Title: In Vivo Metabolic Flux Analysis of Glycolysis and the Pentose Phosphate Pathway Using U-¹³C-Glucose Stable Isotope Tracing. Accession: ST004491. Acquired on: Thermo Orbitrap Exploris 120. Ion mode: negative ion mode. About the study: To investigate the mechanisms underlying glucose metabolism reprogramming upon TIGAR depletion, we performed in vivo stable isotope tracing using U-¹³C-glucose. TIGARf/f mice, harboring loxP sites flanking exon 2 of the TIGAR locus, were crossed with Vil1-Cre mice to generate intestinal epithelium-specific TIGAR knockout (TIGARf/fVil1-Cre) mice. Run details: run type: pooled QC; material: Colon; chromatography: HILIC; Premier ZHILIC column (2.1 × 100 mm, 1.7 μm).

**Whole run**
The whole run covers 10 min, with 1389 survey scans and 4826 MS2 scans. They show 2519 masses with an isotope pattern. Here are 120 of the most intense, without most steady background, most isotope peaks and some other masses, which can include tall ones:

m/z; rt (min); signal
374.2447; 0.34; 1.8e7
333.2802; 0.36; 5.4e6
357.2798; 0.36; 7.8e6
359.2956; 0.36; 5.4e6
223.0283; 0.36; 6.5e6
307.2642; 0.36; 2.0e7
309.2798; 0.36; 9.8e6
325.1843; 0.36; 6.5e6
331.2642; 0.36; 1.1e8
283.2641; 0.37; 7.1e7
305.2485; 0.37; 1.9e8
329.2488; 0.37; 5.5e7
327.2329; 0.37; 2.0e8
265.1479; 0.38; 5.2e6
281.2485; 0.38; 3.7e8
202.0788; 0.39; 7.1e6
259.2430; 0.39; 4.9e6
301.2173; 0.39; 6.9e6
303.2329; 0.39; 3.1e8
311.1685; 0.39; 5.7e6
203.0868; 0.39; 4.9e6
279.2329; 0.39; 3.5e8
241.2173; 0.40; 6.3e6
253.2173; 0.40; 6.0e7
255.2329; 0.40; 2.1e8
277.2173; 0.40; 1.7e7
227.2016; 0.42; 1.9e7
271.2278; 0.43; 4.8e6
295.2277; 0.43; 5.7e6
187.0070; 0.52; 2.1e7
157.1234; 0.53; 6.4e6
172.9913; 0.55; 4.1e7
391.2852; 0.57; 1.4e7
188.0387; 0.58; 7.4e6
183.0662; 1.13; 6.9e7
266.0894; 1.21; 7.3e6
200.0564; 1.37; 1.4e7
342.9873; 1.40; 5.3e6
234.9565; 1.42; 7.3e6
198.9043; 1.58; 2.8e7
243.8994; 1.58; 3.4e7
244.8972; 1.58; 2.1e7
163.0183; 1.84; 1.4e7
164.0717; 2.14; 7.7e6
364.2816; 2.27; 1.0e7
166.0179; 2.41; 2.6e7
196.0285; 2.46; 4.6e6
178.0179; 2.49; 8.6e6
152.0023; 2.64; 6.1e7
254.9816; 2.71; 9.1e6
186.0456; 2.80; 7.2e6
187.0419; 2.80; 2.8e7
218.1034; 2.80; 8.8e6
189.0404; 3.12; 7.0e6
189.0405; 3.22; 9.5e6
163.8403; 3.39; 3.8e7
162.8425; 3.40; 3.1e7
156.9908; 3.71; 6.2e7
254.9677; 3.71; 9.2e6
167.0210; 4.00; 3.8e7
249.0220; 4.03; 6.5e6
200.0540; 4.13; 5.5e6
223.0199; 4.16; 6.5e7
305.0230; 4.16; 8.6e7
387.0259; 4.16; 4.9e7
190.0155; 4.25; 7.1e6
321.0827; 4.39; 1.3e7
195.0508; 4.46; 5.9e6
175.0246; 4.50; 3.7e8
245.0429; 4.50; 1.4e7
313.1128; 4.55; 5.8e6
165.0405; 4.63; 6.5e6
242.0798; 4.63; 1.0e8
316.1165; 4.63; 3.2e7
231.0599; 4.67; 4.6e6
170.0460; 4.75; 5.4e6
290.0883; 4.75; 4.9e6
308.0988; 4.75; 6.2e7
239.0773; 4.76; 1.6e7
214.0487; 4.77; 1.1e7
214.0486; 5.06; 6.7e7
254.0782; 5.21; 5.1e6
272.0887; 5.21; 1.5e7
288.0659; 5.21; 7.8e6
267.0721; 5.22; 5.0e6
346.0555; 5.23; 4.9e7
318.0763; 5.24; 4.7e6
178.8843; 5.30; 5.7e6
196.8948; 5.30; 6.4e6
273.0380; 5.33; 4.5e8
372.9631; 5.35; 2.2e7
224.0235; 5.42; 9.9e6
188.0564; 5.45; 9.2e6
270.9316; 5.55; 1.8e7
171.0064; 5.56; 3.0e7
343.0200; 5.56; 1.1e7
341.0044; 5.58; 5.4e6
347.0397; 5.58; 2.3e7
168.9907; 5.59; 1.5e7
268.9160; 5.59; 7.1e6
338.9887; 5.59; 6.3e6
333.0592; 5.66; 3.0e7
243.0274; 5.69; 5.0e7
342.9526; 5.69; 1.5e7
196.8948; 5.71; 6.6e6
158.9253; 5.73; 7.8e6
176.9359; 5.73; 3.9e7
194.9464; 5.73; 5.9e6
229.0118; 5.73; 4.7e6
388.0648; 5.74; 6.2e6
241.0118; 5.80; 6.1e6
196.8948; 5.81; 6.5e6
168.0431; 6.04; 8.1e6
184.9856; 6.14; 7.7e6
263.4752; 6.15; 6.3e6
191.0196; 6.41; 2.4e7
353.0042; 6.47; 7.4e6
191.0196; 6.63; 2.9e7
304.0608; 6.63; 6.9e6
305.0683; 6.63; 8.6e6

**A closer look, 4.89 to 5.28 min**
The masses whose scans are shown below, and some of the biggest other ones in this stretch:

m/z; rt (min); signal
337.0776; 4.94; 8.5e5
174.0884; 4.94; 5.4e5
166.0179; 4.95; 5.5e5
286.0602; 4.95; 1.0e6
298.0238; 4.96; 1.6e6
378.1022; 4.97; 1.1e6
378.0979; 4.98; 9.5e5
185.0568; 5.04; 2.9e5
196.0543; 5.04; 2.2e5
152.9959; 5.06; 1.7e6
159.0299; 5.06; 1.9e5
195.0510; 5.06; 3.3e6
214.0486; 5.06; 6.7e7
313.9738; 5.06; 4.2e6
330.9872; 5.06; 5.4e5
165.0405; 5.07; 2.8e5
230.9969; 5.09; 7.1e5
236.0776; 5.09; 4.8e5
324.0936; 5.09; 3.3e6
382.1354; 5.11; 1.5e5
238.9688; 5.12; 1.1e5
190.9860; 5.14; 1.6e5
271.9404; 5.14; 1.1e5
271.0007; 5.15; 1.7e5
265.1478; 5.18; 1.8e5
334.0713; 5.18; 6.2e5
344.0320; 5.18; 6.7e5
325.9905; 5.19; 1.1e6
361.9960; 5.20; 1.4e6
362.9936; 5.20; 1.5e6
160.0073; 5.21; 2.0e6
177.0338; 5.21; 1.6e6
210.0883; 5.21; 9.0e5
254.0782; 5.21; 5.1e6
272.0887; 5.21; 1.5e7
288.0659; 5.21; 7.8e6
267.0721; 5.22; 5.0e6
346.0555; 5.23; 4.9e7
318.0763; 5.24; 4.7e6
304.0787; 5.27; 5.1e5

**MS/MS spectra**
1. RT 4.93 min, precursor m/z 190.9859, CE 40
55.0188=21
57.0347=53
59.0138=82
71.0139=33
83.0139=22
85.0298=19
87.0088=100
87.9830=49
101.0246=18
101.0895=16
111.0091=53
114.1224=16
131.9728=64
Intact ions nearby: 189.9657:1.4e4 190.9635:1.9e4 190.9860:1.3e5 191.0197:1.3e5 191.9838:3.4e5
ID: Fragments with one fitting formula: 111.0091 C5H3O3-, 87.0088 C3H3O3-, 83.0139 C4H3O2-, 71.0139 C3H3O2-, 59.0138 C2H3O2-, 55.0188 C3H3O-. Formula: undetermined. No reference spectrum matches. The spectrum may be mixed.

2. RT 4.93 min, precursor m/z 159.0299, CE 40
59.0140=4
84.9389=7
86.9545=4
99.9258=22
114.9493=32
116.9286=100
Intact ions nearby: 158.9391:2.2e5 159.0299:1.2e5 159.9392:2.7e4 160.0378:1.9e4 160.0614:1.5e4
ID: Tentative composition C6H7O5-. This ion alone may not settle the call. Some main peaks are unassigned, so the spectrum may be mixed. The spectrum may be mixed.

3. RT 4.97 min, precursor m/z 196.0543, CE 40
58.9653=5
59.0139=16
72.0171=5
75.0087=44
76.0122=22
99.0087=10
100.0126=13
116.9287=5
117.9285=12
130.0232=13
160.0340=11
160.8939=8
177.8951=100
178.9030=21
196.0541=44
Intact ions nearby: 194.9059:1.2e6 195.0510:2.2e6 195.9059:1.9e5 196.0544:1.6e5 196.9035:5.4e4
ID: Ion formula C6H11O7-; adduct and structure open. What was isolated is the M+1 isotope of that ion. The spectrum may be mixed.

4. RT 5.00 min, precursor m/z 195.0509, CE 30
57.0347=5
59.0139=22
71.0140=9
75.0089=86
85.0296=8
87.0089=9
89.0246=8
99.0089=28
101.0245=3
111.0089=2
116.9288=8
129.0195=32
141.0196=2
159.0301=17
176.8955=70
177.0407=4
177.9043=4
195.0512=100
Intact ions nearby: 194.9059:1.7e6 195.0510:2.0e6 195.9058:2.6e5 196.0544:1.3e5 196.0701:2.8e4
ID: Tentative: Gluconic acid (C6H12O7, [M-H]-), C(O)(CO)C(O)C(O)C(O)C(=O)O, or a close isomer. Belongs to Organic oxygen compounds / Organooxygen compounds.
Annotated peaks:
  57.0347 C3H5O-
  59.0139 C2H3O2-
  71.0140 C3H3O2-
  75.0089 C2H3O3-
  85.0296 C4H5O2-
  87.0089 C3H3O3-
  89.0246 C3H5O3-
  99.0089 C4H3O3-
  101.0245 C4H5O3- (C2H6O4 lost)
  111.0089 C5H3O3-
  129.0195 C5H5O4-
  141.0196 C6H5O4- (3 H2O lost)
  159.0301 C6H7O5- (2 H2O lost)
  177.0407 C6H9O6- (H2O lost)
  195.0512 C6H11O7- precursor

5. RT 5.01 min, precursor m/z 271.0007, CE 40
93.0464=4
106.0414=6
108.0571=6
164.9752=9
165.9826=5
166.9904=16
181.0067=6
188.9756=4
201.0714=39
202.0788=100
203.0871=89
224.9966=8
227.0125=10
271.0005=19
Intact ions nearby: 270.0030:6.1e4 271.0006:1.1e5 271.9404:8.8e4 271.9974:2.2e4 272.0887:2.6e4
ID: Formula: undetermined. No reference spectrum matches.

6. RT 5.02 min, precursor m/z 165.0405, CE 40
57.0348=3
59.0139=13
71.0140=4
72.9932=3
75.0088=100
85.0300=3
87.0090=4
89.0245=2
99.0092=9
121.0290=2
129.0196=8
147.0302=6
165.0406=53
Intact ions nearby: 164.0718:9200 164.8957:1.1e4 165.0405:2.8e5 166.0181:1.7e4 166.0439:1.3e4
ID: Likely Xylonic acid, O=C(O)C(O)C(O)C(O)CO (C5H10O6, [M-H]-). (p = 0.78). Likely class: Organooxygen compounds.
Chance of each structure for C5H10O6 [M-H]-:
  Xylonic acid, O=C(O)C(O)C(O)C(O)CO: 0.78
  none of these: 0.22
Annotated peaks:
  59.0139 C2H3O2- acetate or sugar cross-ring ion
  71.0140 C3H3O2- (C2H6O4 lost)
  75.0088 C2H3O3- (C3H6O3 lost)
  87.0090 C3H3O3- (C2H6O3 lost)
  99.0092 C4H3O3-
  129.0196 C5H5O4- (2 H2O lost)
  147.0302 C5H7O5- (H2O lost)
  165.0406 C5H9O6- precursor

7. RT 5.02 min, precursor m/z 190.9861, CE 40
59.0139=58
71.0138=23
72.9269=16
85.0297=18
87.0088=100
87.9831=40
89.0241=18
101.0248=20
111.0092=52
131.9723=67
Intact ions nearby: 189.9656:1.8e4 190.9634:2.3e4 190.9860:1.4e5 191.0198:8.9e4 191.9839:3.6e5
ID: Fragments with one fitting formula: 111.0092 C5H3O3-, 87.0088 C3H3O3-, 71.0138 C3H3O2-, 59.0139 C2H3O2-. Formula: undetermined. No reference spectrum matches.

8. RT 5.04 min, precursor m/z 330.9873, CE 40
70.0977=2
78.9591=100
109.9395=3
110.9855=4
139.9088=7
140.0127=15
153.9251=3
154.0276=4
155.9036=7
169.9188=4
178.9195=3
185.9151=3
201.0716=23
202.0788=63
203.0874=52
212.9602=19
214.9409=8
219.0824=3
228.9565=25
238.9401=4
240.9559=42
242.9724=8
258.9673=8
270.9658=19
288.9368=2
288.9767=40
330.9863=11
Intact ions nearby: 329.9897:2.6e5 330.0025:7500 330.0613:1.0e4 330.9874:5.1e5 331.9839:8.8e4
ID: Reads as inorganic or metal-containing ion. (p = 0.80)

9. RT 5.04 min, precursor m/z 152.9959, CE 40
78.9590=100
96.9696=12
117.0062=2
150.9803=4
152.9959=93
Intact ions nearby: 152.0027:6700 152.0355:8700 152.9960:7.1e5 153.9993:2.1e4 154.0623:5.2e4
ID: Reads as inorganic or metal-containing ion. (p = 0.80)

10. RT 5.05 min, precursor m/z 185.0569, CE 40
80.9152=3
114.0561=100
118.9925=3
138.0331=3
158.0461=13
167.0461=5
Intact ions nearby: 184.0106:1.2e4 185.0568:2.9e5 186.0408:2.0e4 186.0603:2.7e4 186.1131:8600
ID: Likely formula C7H10N2O4 ([M-H]-, ion C7H9N2O4-). (p = 0.87). Likely class: Carboxylic acids and derivatives.
Annotated peaks:
  114.0561 C5H8NO2- (C2HNO2 lost)
  158.0461 C6H8NO4- (HCN lost)
  167.0461 C7H7N2O3- (H2O lost)

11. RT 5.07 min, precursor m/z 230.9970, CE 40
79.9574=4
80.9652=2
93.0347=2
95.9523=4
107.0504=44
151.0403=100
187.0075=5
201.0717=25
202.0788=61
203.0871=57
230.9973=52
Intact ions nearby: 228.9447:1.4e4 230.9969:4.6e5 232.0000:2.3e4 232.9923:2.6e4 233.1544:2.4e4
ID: Mass differences fit SO3 to 151.0403. Fragments with one fitting formula: 107.0504 C7H7O-. Formula: undetermined. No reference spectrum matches.

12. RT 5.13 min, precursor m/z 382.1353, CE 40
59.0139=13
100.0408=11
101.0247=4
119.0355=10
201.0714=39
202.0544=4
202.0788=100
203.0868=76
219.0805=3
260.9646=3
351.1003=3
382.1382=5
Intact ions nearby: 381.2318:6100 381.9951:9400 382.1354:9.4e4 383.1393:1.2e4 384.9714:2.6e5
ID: Fragments with one fitting formula: 119.0355 C4H7O4-, 100.0408 C4H6NO2-, 59.0139 C2H3O2-. Formula: undetermined. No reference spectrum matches.

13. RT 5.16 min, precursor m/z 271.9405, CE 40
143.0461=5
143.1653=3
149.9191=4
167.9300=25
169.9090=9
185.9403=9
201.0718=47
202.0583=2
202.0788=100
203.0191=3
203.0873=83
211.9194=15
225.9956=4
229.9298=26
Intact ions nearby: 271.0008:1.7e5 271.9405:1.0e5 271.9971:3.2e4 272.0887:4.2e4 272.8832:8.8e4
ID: Mass differences fit C2H2O to 229.9298, C2H4O2 to 211.9194. Formula: undetermined. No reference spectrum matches.

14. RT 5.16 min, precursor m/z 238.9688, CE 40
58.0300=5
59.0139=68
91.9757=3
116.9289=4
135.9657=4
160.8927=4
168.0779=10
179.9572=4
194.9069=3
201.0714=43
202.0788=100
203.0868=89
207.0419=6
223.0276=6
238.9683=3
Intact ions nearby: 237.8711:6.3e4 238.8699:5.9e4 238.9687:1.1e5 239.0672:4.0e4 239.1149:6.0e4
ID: Formula: undetermined. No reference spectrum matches. The spectrum may be mixed.

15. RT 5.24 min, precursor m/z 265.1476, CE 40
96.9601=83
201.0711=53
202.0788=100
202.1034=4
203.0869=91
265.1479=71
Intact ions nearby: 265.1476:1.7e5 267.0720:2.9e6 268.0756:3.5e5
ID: Ion formula C12H25O4S-; adduct and structure open. Some main peaks are unassigned, so the spectrum may be mixed.

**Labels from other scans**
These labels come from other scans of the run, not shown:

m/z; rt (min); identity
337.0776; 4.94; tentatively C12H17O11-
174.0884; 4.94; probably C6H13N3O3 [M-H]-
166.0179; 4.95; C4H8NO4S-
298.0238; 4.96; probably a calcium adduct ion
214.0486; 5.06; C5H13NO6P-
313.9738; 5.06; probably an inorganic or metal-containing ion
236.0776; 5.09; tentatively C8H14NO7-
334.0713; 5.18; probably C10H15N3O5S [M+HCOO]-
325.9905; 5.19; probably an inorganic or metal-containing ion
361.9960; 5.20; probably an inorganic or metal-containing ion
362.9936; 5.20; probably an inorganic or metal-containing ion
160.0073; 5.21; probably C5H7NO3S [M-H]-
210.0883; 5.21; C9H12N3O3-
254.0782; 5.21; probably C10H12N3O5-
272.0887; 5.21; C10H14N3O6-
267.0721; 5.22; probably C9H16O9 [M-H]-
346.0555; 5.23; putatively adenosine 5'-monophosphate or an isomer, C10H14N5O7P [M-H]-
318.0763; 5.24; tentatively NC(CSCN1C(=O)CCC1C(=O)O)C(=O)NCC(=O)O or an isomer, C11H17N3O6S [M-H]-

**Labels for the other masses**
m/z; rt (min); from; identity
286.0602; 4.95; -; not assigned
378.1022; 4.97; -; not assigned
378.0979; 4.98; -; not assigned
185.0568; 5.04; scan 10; probably C7H10N2O4 [M-H]-
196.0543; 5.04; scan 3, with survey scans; probably an isotope peak of 195.0510
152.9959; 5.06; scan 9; probably an inorganic or metal-containing ion
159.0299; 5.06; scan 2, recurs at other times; tentatively C6H7O5- (the spectrum may be mixed) (perhaps background, or a peak's tail)
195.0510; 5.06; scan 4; tentatively Gluconic acid or an isomer, C6H12O7 [M-H]-
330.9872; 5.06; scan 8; probably an inorganic or metal-containing ion
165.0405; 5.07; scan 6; likely Xylonic acid, C5H10O6 [M-H]-
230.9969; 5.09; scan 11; not assigned
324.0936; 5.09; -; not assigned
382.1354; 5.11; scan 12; not assigned
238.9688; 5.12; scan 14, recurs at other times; not assigned (perhaps background, or a peak's tail)
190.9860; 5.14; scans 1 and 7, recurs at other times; not assigned (perhaps background, or a peak's tail)
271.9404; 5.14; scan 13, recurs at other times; not assigned (perhaps background, or a peak's tail)
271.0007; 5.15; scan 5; not assigned
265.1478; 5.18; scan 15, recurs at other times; probably C12H25O4S- (the spectrum may be mixed) (perhaps background, or a peak's tail)
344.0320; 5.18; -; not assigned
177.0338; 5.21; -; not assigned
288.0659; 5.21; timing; probably [M-H]- of the molecule that gives 334.0713 (C10H15N3O5S)
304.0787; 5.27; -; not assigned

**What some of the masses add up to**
- At 5.18 min, 2 masses probably come from one molecule, C10H15N3O5S: 334.0713 [M+HCOO]- and 288.0659 [M-H]-.